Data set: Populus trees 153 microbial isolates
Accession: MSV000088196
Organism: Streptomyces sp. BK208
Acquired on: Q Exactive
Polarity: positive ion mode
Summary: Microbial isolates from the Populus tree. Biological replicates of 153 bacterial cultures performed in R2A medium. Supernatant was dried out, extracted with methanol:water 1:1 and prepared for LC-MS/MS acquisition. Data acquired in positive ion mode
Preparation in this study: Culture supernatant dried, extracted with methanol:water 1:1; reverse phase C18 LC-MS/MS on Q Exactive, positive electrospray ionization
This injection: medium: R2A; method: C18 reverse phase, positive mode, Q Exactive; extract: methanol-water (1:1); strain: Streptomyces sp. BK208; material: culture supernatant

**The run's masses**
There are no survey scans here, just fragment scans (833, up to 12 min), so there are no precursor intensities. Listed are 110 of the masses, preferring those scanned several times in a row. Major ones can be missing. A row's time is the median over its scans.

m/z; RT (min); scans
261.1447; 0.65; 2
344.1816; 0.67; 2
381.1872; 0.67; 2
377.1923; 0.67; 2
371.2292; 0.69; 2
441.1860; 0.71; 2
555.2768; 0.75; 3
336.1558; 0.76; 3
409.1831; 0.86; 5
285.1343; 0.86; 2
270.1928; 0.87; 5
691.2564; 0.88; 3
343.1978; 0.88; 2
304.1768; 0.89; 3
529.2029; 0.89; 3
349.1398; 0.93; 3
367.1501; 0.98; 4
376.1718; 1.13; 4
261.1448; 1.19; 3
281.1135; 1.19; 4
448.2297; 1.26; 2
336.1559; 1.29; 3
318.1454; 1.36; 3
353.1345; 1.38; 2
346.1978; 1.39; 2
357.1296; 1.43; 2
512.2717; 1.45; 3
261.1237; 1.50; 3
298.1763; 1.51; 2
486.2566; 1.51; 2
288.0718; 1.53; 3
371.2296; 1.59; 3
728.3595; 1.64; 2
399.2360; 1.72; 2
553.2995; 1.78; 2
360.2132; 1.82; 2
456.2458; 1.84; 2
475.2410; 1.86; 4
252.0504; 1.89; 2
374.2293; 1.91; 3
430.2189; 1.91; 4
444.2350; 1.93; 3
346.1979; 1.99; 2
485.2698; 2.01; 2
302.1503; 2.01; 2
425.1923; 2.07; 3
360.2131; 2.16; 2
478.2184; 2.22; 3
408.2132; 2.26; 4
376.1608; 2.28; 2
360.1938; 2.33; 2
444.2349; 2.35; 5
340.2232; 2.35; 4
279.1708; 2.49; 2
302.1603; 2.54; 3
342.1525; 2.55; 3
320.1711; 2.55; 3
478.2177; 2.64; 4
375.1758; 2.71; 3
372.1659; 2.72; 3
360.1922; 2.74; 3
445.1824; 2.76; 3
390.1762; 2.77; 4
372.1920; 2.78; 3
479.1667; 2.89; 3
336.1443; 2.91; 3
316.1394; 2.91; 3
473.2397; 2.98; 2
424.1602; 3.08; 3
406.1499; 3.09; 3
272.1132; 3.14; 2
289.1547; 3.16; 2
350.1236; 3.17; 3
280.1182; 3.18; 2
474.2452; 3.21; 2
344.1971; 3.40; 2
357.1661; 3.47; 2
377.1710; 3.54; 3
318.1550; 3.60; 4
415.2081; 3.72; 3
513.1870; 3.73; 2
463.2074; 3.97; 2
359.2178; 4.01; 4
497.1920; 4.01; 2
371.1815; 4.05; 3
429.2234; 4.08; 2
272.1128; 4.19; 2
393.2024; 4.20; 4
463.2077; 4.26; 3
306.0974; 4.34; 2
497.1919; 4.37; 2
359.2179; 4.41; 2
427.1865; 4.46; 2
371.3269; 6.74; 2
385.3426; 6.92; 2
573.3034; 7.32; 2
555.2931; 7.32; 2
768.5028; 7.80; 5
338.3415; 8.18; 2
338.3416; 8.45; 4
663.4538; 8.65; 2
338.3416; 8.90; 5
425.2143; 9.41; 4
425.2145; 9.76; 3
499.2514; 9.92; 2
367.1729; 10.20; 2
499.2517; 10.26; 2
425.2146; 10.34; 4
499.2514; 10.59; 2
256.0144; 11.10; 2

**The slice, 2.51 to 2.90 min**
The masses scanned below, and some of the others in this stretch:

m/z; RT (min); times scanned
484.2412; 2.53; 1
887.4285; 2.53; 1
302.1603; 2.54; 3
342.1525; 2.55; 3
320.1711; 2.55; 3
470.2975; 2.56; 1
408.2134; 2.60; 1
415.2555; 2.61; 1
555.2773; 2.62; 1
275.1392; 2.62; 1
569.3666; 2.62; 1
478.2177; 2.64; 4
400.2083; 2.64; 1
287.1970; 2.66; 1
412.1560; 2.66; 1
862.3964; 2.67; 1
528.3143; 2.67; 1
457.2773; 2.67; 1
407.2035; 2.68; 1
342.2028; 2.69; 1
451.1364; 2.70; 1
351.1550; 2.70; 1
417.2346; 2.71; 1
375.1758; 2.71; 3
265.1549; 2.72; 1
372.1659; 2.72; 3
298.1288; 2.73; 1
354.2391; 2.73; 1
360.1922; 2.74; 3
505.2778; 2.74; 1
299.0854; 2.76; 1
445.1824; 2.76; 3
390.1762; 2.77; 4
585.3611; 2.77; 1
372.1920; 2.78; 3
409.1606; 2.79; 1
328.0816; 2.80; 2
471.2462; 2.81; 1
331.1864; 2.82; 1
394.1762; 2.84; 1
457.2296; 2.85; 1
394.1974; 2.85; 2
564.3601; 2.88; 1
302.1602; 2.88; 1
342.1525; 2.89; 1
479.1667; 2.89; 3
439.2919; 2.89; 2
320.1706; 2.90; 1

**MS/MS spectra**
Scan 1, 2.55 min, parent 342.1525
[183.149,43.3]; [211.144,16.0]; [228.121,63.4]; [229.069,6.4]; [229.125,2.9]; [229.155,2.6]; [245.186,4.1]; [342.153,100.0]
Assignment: Likely formula C14H25NO7 ([M+Na]+, ion C14H25NNaO7+). This ion alone may not settle the call.
Peaks:
228.121: C9H19NNaO4+
229.069: C8H14NaO6+
342.153: C14H25NNaO7+ precursor

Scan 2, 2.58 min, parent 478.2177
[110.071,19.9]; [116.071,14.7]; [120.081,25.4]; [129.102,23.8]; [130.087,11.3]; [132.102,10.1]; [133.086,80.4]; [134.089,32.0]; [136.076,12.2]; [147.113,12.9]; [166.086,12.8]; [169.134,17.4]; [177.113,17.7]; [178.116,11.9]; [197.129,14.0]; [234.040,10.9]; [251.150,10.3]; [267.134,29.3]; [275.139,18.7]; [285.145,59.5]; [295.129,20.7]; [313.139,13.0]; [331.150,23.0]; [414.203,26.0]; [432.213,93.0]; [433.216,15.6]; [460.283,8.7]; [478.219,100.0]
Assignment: Likely formula C23H31N3O8 ([M+H]+, ion C23H32N3O8+). Likely class: Carboxylic acids and derivatives.
Peaks:
110.071: C5H8N3+
116.071: C5H10NO2+
129.102: C6H13N2O+
130.087: C6H12NO2+
132.102: C6H14NO2+
133.086: C6H13O3+
136.076: C8H10NO+
147.113: C6H15N2O2+
166.086: C9H12NO2+
169.134: C9H17N2O+
177.113: C8H17O4+
197.129: C10H17N2O2+
234.040: C11H8NO5+
251.150: C11H23O6+
267.134: C13H19N2O4+
275.139: C15H19N2O3+
285.145: C13H21N2O5+
295.129: C14H19N2O5+
313.139: C14H21N2O6+
331.150: C14H23N2O7+
414.203: C22H28N3O5+ loss of CH2O2 + H2O
432.213: C22H30N3O6+ loss of CH2O2
478.219: C23H32N3O8+ precursor

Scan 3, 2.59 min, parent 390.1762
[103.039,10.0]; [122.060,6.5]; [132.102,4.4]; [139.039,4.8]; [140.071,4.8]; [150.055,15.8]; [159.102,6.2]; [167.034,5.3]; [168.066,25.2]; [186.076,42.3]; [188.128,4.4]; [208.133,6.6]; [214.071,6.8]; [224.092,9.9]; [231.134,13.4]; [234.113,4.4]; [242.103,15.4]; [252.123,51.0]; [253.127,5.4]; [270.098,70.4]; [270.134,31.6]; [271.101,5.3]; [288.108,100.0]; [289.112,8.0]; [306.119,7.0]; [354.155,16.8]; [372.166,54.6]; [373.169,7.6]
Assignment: The ion is C17H28NO9+. Likely class: Carboxylic acids and derivatives.
Peaks:
103.039: C4H7O3+
122.060: C7H8NO+
132.102: C6H14NO2+
139.039: C7H7O3+
140.071: C7H10NO2+
150.055: C8H8NO2+
159.102: C8H15O3+
167.034: C8H7O4+
168.066: C8H10NO3+
186.076: C8H12NO4+
188.128: C9H18NO3+
208.133: C12H18NO2+
214.071: C9H12NO5+
224.092: C11H14NO4+
242.103: C11H16NO5+
252.123: C13H18NO4+
270.098: C12H16NO6+
270.134: C13H20NO5+
288.108: C12H18NO7+
306.119: C12H20NO8+ loss of C5H8O
354.155: C17H24NO7+ loss of 2 H2O
372.166: C17H26NO8+ loss of H2O

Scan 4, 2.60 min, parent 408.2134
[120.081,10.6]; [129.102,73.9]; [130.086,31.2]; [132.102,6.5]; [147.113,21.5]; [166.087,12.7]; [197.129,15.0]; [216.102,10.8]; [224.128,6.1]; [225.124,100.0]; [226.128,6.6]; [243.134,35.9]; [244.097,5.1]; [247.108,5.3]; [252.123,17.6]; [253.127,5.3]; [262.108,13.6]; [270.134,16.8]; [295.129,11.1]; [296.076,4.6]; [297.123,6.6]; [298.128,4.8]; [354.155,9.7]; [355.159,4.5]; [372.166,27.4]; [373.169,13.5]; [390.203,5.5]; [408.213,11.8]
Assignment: Likely formula C20H29N3O6 ([M+H]+, ion C20H30N3O6+).
Peaks:
129.102: C6H13N2O+
130.086: C6H12NO2+
132.102: C6H14NO2+
147.113: C6H15N2O2+
166.087: C9H12NO2+
197.129: C10H17N2O2+
216.102: C13H14NO2+
224.128: C12H18NO3+
225.124: C11H17N2O3+
243.134: C11H19N2O4+
244.097: C14H14NO3+
247.108: C13H15N2O3+
252.123: C13H18NO4+
262.108: C14H16NO4+
270.134: C13H20NO5+
295.129: C14H19N2O5+
297.123: C17H17N2O3+
298.128: C14H20NO6+
390.203: C20H28N3O5+ loss of H2O
408.213: C20H30N3O6+ precursor

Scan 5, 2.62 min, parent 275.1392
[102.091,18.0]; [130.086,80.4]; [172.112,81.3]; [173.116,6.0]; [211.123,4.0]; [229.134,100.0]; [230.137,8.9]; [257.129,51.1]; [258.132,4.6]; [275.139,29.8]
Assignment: The ion is C15H19N2O3+.
Peaks:
102.091: C5H12NO+
130.086: C6H12NO2+
172.112: C12H14N+
211.123: C14H15N2+ loss of CH2O2 + H2O
229.134: C14H17N2O+ loss of CH2O2
257.129: C15H17N2O2+ loss of H2O
275.139: C15H19N2O3+ precursor

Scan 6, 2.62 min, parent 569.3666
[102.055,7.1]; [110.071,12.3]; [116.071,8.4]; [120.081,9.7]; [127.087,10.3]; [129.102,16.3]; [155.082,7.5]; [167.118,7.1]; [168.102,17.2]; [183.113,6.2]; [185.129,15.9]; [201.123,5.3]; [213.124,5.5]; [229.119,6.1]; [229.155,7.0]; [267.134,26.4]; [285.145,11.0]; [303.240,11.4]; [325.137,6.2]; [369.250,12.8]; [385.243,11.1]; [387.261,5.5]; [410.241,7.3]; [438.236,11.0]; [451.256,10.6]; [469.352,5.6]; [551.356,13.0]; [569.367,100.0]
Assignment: Ion formula probably C27H49N6O7+. This ion alone may not settle the call.
Peaks:
102.055: C4H8NO2+
110.071: C5H8N3+
116.071: C5H10NO2+
127.087: C6H11N2O+
129.102: C6H13N2O+
155.082: C7H11N2O2+
167.118: C9H15N2O+
168.102: C9H14NO2+
183.113: C9H15N2O2+
185.129: C9H17N2O2+
201.123: C9H17N2O3+
213.124: C10H17N2O3+
229.119: C10H17N2O4+
229.155: C11H21N2O3+
285.145: C13H21N2O5+
303.240: C14H31N4O3+
325.137: C13H19N5O5+•
369.250: C18H33N4O4+
387.261: C18H35N4O5+
410.241: C19H32N5O5+
438.236: C20H32N5O6+
451.256: C22H35N4O6+
551.356: C27H47N6O6+ loss of H2O
569.367: C27H49N6O7+ precursor

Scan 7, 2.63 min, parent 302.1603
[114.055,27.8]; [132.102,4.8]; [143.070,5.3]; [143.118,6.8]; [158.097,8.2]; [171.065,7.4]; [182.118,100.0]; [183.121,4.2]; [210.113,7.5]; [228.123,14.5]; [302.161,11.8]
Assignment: The ion is C14H24NO6+.
Peaks:
114.055: C5H8NO2+
132.102: C6H14NO2+
143.070: C7H11O3+
158.097: C11H12N+
171.065: C8H11O4+
182.118: C10H16NO2+
210.113: C11H16NO3+ loss of C3H8O3
228.123: C11H18NO4+ loss of C3H6O2
302.161: C14H24NO6+ precursor

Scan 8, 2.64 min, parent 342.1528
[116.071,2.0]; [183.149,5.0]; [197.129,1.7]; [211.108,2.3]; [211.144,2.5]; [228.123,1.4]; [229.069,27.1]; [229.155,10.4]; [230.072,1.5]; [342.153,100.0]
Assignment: Likely formula C14H25NO7 ([M+Na]+, ion C14H25NNaO7+). This ion alone may not settle the call.
Peaks:
116.071: C5H10NO2+
228.123: C11H18NO4+
229.069: C8H14NaO6+
342.153: C14H25NNaO7+ precursor

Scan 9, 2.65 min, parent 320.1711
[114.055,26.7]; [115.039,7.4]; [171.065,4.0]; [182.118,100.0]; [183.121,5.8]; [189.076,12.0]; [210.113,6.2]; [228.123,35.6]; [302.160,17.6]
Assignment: Appears at about the same time as scan 1, and together they fit one molecule, C14H25NO7, as [M+Na]+ there and [M+H]+ here. That would make the ion C14H26NO7+.
Peaks:
114.055: C5H8NO2+
115.039: C5H7O3+
171.065: C8H11O4+
182.118: C10H16NO2+
189.076: C8H13O5+
210.113: C11H16NO3+
228.123: C11H18NO4+ loss of C3H8O3
302.160: C14H24NO6+ loss of H2O

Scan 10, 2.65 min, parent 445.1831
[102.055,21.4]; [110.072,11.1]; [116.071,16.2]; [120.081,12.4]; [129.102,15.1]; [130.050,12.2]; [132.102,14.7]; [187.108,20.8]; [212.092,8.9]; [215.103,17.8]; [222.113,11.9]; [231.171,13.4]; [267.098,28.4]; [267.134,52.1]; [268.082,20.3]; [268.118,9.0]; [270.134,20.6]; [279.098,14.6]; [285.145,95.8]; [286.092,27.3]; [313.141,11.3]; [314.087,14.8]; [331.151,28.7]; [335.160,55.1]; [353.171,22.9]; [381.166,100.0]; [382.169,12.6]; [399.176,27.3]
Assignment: Likely formula C19H28N2O10 ([M+H]+, ion C19H29N2O10+). Likely class: Carboxylic acids and derivatives.
Peaks:
102.055: C4H8NO2+
116.071: C5H10NO2+
129.102: C6H13N2O+
130.050: C5H8NO3+
132.102: C6H14NO2+
187.108: C8H15N2O3+
212.092: C10H14NO4+
215.103: C9H15N2O4+
222.113: C12H16NO3+
231.171: C11H23N2O3+
267.098: C12H15N2O5+
267.134: C13H19N2O4+
268.082: C12H14NO6+
268.118: C13H18NO5+
270.134: C13H20NO5+
279.098: C13H15N2O5+
285.145: C13H21N2O5+
286.092: C12H16NO7+
313.141: C14H21N2O6+
314.087: C13H16NO8+
331.151: C14H23N2O7+
335.160: C17H23N2O5+
353.171: C17H25N2O6+ loss of C2H4O4
381.166: C18H25N2O7+ loss of CH2O2 + H2O
399.176: C18H27N2O8+ loss of CH2O2

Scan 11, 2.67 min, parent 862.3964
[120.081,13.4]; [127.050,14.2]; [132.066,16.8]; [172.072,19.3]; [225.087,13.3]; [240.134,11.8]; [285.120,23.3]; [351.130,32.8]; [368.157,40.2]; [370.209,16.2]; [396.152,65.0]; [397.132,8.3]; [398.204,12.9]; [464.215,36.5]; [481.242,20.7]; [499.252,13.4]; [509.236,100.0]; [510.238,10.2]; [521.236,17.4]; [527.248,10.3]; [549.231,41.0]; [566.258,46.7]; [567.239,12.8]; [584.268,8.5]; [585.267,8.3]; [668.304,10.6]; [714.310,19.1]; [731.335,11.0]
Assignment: Fragments with one fitting formula: 172.072 C6H10N3O3+, 132.066 C5H10NO3+, 127.050 C5H7N2O2+.

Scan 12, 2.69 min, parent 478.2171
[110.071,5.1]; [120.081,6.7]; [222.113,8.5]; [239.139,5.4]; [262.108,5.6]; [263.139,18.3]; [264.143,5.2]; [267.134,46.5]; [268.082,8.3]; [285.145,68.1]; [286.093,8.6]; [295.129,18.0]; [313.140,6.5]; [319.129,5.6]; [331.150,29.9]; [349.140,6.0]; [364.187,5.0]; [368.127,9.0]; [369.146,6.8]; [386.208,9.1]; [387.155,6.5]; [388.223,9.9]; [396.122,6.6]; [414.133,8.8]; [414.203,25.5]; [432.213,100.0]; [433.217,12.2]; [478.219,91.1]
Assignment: Likely formula C23H31N3O8 ([M+H]+, ion C23H32N3O8+).
Peaks:
110.071: C5H8N3+
222.113: C12H16NO3+
239.139: C12H19N2O3+
262.108: C14H16NO4+
263.139: C14H19N2O3+
267.134: C13H19N2O4+
268.082: C12H14NO6+
285.145: C13H21N2O5+
286.093: C12H16NO7+
295.129: C14H19N2O5+
313.140: C14H21N2O6+
319.129: C16H19N2O5+
331.150: C14H23N2O7+
349.140: C17H21N2O6+
364.187: C18H26N3O5+
369.146: C20H21N2O5+
386.208: C21H28N3O4+ loss of C2H4O4
387.155: C20H23N2O6+ loss of C3H9NO2
388.223: C21H30N3O4+ loss of C2H2O4
414.203: C22H28N3O5+ loss of CH2O2 + H2O
432.213: C22H30N3O6+ loss of CH2O2
478.219: C23H32N3O8+ precursor

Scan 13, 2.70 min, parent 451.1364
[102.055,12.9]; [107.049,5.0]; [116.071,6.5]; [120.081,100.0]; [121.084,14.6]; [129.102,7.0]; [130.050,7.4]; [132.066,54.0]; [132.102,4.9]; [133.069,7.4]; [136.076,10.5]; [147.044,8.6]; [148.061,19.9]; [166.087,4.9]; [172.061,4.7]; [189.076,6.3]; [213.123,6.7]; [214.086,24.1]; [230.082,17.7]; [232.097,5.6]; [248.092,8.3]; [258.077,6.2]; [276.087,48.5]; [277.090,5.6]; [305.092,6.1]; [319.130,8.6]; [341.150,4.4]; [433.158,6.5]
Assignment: Candidate ion formulas, none certain: C21H19N6O6+ 0.69; C20H23N2O10+ 0.20; C21H27N2O5S2+ 0.10. Top candidate: [M+H]+ of C21H18N6O6. If C21H19N6O6+: assigned ions: 305.092 C18H13N2O3+, 276.087 C14H14NO5+, 248.092 C13H14NO4+, 232.097 C13H14NO3+, 230.082 C13H12NO3+, 214.086 C13H12NO2+, 172.061 C7H10NO4+, 166.087 C9H12NO2+, 148.061 C5H10NO4+, 147.044 C9H7O2+, 136.076 C8H10NO+, 132.066 C5H10NO3+, 130.050 C5H8NO3+, 116.071 C5H10NO2+, 107.049 C7H7O+, 102.055 C4H8NO2+.

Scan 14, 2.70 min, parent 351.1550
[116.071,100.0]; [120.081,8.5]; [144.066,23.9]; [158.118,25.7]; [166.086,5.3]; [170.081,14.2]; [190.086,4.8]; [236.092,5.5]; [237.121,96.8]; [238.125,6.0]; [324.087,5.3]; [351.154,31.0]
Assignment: Likely formula C17H22N2O6 ([M+H]+, ion C17H23N2O6+).
Peaks:
116.071: C5H10NO2+
144.066: C6H10NO3+
158.118: C8H16NO2+
166.086: C9H12NO2+
170.081: C8H12NO3+
190.086: C11H12NO2+
236.092: C12H14NO4+
351.154: C17H23N2O6+ precursor

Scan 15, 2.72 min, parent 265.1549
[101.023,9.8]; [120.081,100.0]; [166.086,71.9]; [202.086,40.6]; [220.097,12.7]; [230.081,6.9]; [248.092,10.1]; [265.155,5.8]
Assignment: Likely formula C14H20N2O3 ([M+H]+, ion C14H21N2O3+).
Peaks:
101.023: C4H5O3+
166.086: C9H12NO2+ loss of C5H9NO
202.086: C12H12NO2+
220.097: C12H14NO3+ loss of C2H7N
265.155: C14H21N2O3+ precursor
Candidates for C14H20N2O3 [M+H]+, with the chance of each:
Valylphenylalanine, CC(C)C(N)C(=O)NC(Cc1ccccc1)C(=O)O: 0.14
2-(5-aminopentanoylamino)-3-phenylpropanoic acid, NCCCCC(=O)NC(Cc1ccccc1)C(=O)O: 0.04
none of these: 0.82

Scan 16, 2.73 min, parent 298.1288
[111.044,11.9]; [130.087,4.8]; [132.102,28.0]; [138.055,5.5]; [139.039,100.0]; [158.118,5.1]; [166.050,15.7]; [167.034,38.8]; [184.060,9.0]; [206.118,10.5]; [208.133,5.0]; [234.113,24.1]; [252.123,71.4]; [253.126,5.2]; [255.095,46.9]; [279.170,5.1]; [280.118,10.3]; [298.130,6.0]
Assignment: Likely formula C14H19NO6 ([M+H]+, ion C14H20NO6+). Likely class: Carboxylic acids and derivatives.
Peaks:
111.044: C6H7O2+
130.087: C6H12NO2+
132.102: C6H14NO2+
138.055: C7H8NO2+
139.039: C7H7O3+
158.118: C8H16NO2+
166.050: C8H8NO3+
167.034: C8H7O4+
184.060: C8H10NO4+
206.118: C12H16NO2+ loss of C2H4O4
208.133: C12H18NO2+ loss of C2H2O4
234.113: C13H16NO3+ loss of CH2O2 + H2O
252.123: C13H18NO4+ loss of CH2O2
280.118: C14H18NO5+ loss of H2O
298.130: C14H20NO6+ precursor

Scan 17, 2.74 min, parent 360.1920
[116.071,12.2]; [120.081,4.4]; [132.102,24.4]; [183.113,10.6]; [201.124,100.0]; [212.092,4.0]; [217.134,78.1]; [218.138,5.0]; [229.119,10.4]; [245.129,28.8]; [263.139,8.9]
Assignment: Likely formula C19H25N3O4 ([M+H]+, ion C19H26N3O4+).
Peaks:
116.071: C5H10NO2+
132.102: C6H14NO2+
183.113: C9H15N2O2+
201.124: C9H17N2O3+
212.092: C10H14NO4+
217.134: C13H17N2O+
229.119: C10H17N2O4+
245.129: C14H17N2O2+
263.139: C14H19N2O3+ loss of C5H7NO
Candidates for C19H25N3O4 [M+H]+, with the chance of each:
Pro-Phe-Pro, O=C(NC(Cc1ccccc1)C(=O)N1CCCC1C(=O)O)C1CCCN1: 0.46
Phe-Pro-Pro, NC(Cc1ccccc1)C(=O)N1CCCC1C(=O)N1CCCC1C(=O)O: 0.19
none of these: 0.35

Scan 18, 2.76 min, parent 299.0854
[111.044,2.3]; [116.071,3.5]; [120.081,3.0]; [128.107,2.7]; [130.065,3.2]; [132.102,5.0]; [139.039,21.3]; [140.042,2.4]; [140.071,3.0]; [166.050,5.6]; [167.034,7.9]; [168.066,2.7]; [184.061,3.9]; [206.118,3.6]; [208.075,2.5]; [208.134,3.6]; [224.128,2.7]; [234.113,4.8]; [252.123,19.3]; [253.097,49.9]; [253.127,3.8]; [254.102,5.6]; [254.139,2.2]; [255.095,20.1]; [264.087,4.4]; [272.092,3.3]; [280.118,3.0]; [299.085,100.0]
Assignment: Precursor loses CO2 to 255.095. Fragments with one fitting formula: 168.066 C8H10NO3+, 140.071 C7H10NO2+, 139.039 C7H7O3+, 132.102 C6H14NO2+, 130.065 C9H8N+, 116.071 C5H10NO2+.

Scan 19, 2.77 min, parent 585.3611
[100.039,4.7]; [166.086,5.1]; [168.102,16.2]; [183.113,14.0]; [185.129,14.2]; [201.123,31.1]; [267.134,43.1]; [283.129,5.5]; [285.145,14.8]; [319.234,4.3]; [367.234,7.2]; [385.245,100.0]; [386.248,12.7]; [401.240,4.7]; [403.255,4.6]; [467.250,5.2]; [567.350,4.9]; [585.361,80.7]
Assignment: Level 2: dehydroxynocardamine | C27H48N6O8 | [M+H]+ | O=C1CCC(=O)NCCCCCN(O)C(=O)CCC(=O)NCCCCCN(O)C(=O)CCC(=O)NCCCCCN1.
Peaks:
100.039: C4H6NO2+
166.086: C9H12NO2+
168.102: C9H14NO2+
183.113: C9H15N2O2+
185.129: C9H17N2O2+
201.123: C9H17N2O3+
267.134: C13H19N2O4+
283.129: C13H19N2O5+
285.145: C13H21N2O5+
319.234: C14H31N4O4+
385.245: C18H33N4O5+
401.240: C18H33N4O6+
403.255: C18H35N4O6+
467.250: C22H35N4O7+
585.361: C27H49N6O8+ precursor

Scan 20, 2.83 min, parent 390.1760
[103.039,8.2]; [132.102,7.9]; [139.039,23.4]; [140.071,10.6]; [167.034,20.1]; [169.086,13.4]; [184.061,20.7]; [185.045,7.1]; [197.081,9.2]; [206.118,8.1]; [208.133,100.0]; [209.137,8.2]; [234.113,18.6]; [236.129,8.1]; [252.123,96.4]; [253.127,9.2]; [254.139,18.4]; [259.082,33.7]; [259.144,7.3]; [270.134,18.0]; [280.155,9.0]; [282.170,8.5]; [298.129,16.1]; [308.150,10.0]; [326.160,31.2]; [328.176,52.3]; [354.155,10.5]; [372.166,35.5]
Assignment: The ion is C17H28NO9+.
Peaks:
103.039: C4H7O3+
132.102: C6H14NO2+
139.039: C7H7O3+
140.071: C7H10NO2+
167.034: C8H7O4+
169.086: C9H13O3+
184.061: C8H10NO4+
185.045: C8H9O5+
197.081: C10H13O4+
206.118: C12H16NO2+
208.133: C12H18NO2+
236.129: C13H18NO3+
252.123: C13H18NO4+
254.139: C13H20NO4+
259.082: C11H15O7+
270.134: C13H20NO5+
280.155: C15H22NO4+
282.170: C15H24NO4+
298.129: C14H20NO6+ loss of C3H8O3
308.150: C16H22NO5+
326.160: C16H24NO6+ loss of CH2O2 + H2O
328.176: C16H26NO6+ loss of CH2O3
354.155: C17H24NO7+ loss of 2 H2O
372.166: C17H26NO8+ loss of H2O

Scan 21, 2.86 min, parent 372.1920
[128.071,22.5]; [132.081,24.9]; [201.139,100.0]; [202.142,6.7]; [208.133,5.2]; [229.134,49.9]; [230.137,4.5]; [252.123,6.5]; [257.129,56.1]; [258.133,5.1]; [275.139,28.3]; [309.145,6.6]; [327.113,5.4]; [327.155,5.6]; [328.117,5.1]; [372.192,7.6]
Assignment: Likely formula C20H25N3O4 ([M+H]+, ion C20H26N3O4+). Likely class: Carboxylic acids and derivatives.
Peaks:
128.071: C6H10NO2+
132.081: C9H10N+
201.139: C13H17N2+
208.133: C12H18NO2+
229.134: C14H17N2O+
252.123: C13H18NO4+
257.129: C15H17N2O2+
275.139: C15H19N2O3+ loss of C5H7NO
372.192: C20H26N3O4+ precursor

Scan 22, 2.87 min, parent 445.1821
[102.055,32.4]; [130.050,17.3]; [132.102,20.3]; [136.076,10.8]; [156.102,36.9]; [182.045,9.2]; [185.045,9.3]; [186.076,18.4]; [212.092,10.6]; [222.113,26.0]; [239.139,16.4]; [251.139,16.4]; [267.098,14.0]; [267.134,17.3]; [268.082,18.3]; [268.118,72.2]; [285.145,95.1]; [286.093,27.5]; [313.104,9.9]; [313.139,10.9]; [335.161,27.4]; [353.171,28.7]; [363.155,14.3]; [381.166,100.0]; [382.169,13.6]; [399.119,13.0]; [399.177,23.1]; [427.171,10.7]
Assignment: Likely formula C19H28N2O10 ([M+H]+, ion C19H29N2O10+).
Peaks:
102.055: C4H8NO2+
130.050: C5H8NO3+
132.102: C6H14NO2+
136.076: C8H10NO+
156.102: C8H14NO2+
182.045: C8H8NO4+
185.045: C8H9O5+
186.076: C8H12NO4+
212.092: C10H14NO4+
222.113: C12H16NO3+
239.139: C12H19N2O3+
251.139: C13H19N2O3+
267.098: C12H15N2O5+
267.134: C13H19N2O4+
268.082: C12H14NO6+
268.118: C13H18NO5+
285.145: C13H21N2O5+
286.093: C12H16NO7+
313.104: C13H17N2O7+
313.139: C14H21N2O6+
335.161: C17H23N2O5+
353.171: C17H25N2O6+ loss of C2H4O4
363.155: C18H23N2O6+
381.166: C18H25N2O7+ loss of CH2O2 + H2O
399.177: C18H27N2O8+ loss of CH2O2
427.171: C19H27N2O9+ loss of H2O

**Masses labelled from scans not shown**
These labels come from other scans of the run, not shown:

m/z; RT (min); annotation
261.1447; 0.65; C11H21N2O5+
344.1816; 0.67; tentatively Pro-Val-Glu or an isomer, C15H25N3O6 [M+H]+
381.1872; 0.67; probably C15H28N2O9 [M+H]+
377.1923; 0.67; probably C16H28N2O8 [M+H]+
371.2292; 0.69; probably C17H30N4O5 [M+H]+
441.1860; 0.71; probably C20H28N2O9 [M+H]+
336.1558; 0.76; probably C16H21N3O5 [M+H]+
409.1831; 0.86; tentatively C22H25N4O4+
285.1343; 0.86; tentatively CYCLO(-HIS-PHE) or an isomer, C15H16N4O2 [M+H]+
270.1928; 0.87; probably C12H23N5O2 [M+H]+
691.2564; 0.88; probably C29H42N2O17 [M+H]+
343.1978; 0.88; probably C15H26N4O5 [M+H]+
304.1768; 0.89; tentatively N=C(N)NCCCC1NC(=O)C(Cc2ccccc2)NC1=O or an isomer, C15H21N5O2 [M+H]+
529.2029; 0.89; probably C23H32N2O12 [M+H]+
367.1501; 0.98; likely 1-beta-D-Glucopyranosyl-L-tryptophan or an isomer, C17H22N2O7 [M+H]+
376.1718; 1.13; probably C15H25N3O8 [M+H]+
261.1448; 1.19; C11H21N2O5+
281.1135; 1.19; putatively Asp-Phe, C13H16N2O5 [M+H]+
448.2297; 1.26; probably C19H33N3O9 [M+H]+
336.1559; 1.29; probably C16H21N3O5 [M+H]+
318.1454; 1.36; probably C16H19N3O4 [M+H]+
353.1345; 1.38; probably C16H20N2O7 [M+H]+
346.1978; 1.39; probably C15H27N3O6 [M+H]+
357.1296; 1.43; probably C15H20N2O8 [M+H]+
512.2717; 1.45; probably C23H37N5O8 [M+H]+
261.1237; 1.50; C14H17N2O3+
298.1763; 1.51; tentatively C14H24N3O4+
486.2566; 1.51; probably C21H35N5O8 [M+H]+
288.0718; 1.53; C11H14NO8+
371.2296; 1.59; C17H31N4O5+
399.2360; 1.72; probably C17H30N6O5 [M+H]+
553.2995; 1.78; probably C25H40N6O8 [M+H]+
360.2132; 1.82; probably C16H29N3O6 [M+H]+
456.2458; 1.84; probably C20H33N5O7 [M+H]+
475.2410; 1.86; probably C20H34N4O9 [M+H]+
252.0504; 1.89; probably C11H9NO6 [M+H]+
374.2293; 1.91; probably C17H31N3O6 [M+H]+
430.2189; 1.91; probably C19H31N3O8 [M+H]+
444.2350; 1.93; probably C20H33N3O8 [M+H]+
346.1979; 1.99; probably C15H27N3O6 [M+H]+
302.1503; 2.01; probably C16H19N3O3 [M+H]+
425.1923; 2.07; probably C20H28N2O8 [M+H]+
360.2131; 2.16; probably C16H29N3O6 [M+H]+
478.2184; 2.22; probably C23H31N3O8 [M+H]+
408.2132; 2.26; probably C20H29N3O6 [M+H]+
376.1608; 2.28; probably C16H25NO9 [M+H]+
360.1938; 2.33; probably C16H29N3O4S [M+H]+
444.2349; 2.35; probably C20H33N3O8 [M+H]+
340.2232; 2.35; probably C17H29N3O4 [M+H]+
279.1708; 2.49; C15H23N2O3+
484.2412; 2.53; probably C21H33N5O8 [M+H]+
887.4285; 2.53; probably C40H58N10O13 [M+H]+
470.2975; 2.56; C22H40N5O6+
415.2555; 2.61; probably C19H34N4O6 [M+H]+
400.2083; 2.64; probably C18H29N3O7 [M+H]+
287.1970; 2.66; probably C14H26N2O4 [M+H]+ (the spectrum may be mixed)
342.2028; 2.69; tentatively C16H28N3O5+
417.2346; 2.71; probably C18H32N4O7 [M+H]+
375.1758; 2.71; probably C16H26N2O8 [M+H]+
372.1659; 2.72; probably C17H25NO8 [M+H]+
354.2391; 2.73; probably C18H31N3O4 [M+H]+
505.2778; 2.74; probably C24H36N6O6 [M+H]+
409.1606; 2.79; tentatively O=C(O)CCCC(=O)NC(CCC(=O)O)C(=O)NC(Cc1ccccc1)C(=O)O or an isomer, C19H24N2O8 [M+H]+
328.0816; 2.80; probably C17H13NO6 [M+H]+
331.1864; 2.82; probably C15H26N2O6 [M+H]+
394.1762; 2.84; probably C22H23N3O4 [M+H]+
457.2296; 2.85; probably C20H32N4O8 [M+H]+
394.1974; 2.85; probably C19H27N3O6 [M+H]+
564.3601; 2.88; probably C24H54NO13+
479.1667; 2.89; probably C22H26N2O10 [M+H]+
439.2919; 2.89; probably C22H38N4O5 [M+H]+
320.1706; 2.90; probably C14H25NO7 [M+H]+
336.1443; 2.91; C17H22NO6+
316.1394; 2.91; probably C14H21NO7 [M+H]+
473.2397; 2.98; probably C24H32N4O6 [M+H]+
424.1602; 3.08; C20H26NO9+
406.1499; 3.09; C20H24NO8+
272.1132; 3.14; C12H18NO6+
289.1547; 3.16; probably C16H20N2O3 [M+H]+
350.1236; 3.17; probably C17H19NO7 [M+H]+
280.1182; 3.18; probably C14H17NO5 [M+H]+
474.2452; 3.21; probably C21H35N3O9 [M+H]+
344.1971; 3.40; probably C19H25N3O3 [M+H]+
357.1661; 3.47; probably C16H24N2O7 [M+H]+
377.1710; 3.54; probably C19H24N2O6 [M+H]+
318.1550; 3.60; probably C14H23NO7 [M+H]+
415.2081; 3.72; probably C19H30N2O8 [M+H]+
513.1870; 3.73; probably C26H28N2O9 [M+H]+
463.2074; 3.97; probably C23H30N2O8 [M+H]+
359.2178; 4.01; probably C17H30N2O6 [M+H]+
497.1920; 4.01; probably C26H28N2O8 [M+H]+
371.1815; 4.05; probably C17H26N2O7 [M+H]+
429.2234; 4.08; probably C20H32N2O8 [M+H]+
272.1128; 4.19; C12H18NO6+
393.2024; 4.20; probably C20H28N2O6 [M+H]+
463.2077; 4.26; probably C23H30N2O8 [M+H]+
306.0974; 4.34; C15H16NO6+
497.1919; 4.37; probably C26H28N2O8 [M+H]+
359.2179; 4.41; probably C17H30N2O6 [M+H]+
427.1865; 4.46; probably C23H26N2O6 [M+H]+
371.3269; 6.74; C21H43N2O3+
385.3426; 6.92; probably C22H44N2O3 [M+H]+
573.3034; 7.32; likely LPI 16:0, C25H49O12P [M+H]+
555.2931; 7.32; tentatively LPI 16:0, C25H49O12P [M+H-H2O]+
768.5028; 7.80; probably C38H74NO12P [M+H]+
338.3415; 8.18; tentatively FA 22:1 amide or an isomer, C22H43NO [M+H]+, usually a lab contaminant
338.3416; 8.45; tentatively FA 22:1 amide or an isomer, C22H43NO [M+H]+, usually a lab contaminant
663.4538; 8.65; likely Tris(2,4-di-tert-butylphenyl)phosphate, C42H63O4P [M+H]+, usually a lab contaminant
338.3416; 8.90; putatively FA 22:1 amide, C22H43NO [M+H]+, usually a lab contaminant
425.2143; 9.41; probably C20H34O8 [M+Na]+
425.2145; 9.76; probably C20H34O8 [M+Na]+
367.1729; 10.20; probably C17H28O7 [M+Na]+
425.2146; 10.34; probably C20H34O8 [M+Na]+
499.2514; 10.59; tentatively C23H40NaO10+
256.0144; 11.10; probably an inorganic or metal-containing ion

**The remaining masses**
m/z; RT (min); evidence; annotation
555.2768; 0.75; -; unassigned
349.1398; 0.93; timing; probably [M+H-H2O]+ of the molecule that gives 367.1501 (likely 1-beta-D-Glucopyranosyl-L-tryptophan or an isomer)
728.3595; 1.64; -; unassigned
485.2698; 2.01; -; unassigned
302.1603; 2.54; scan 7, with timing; probably [M+H-H2O]+ of the molecule that gives 320.1711 (C14H25NO7)
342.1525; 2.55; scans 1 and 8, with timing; probably [M+Na]+ of the molecule that gives 320.1711 (C14H25NO7)
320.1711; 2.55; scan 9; probably C14H25NO7 [M+H]+
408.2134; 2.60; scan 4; probably C20H29N3O6 [M+H]+
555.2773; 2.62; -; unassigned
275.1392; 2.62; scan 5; C15H19N2O3+
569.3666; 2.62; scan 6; tentatively C27H49N6O7+
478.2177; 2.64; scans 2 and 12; probably C23H31N3O8 [M+H]+
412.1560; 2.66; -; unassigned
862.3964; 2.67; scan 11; unassigned
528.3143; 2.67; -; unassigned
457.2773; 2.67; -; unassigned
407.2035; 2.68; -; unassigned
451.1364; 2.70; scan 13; unassigned
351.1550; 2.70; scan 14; probably C17H22N2O6 [M+H]+
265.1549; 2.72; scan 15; probably C14H20N2O3 [M+H]+
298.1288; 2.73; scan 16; probably C14H19NO6 [M+H]+
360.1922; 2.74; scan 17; probably C19H25N3O4 [M+H]+
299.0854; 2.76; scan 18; unassigned
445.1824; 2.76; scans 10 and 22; probably C19H28N2O10 [M+H]+
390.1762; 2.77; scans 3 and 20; C17H28NO9+
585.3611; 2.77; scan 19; putatively dehydroxynocardamine, C27H48N6O8 [M+H]+
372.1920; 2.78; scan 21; probably C20H25N3O4 [M+H]+
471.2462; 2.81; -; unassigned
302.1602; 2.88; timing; probably [M+H-H2O]+ of the molecule that gives 320.1706 (C14H25NO7)
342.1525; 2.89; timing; probably [M+Na]+ of the molecule that gives 320.1706 (C14H25NO7)
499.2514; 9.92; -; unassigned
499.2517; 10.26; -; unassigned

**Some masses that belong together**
- At 0.98 min, 2 masses probably come from one molecule, likely 1-beta-D-Glucopyranosyl-L-tryptophan or an isomer (C17H22N2O7): 367.1501 [M+H]+ and 349.1398 [M+H-H2O]+.
- At 2.55 min, 3 masses probably come from one molecule, C14H25NO7: 320.1711 [M+H]+, 342.1525 [M+Na]+ and 302.1603 [M+H-H2O]+.
- At 2.90 min, 3 masses probably come from one molecule, C14H25NO7: 320.1706 [M+H]+, 342.1525 [M+Na]+ and 302.1602 [M+H-H2O]+.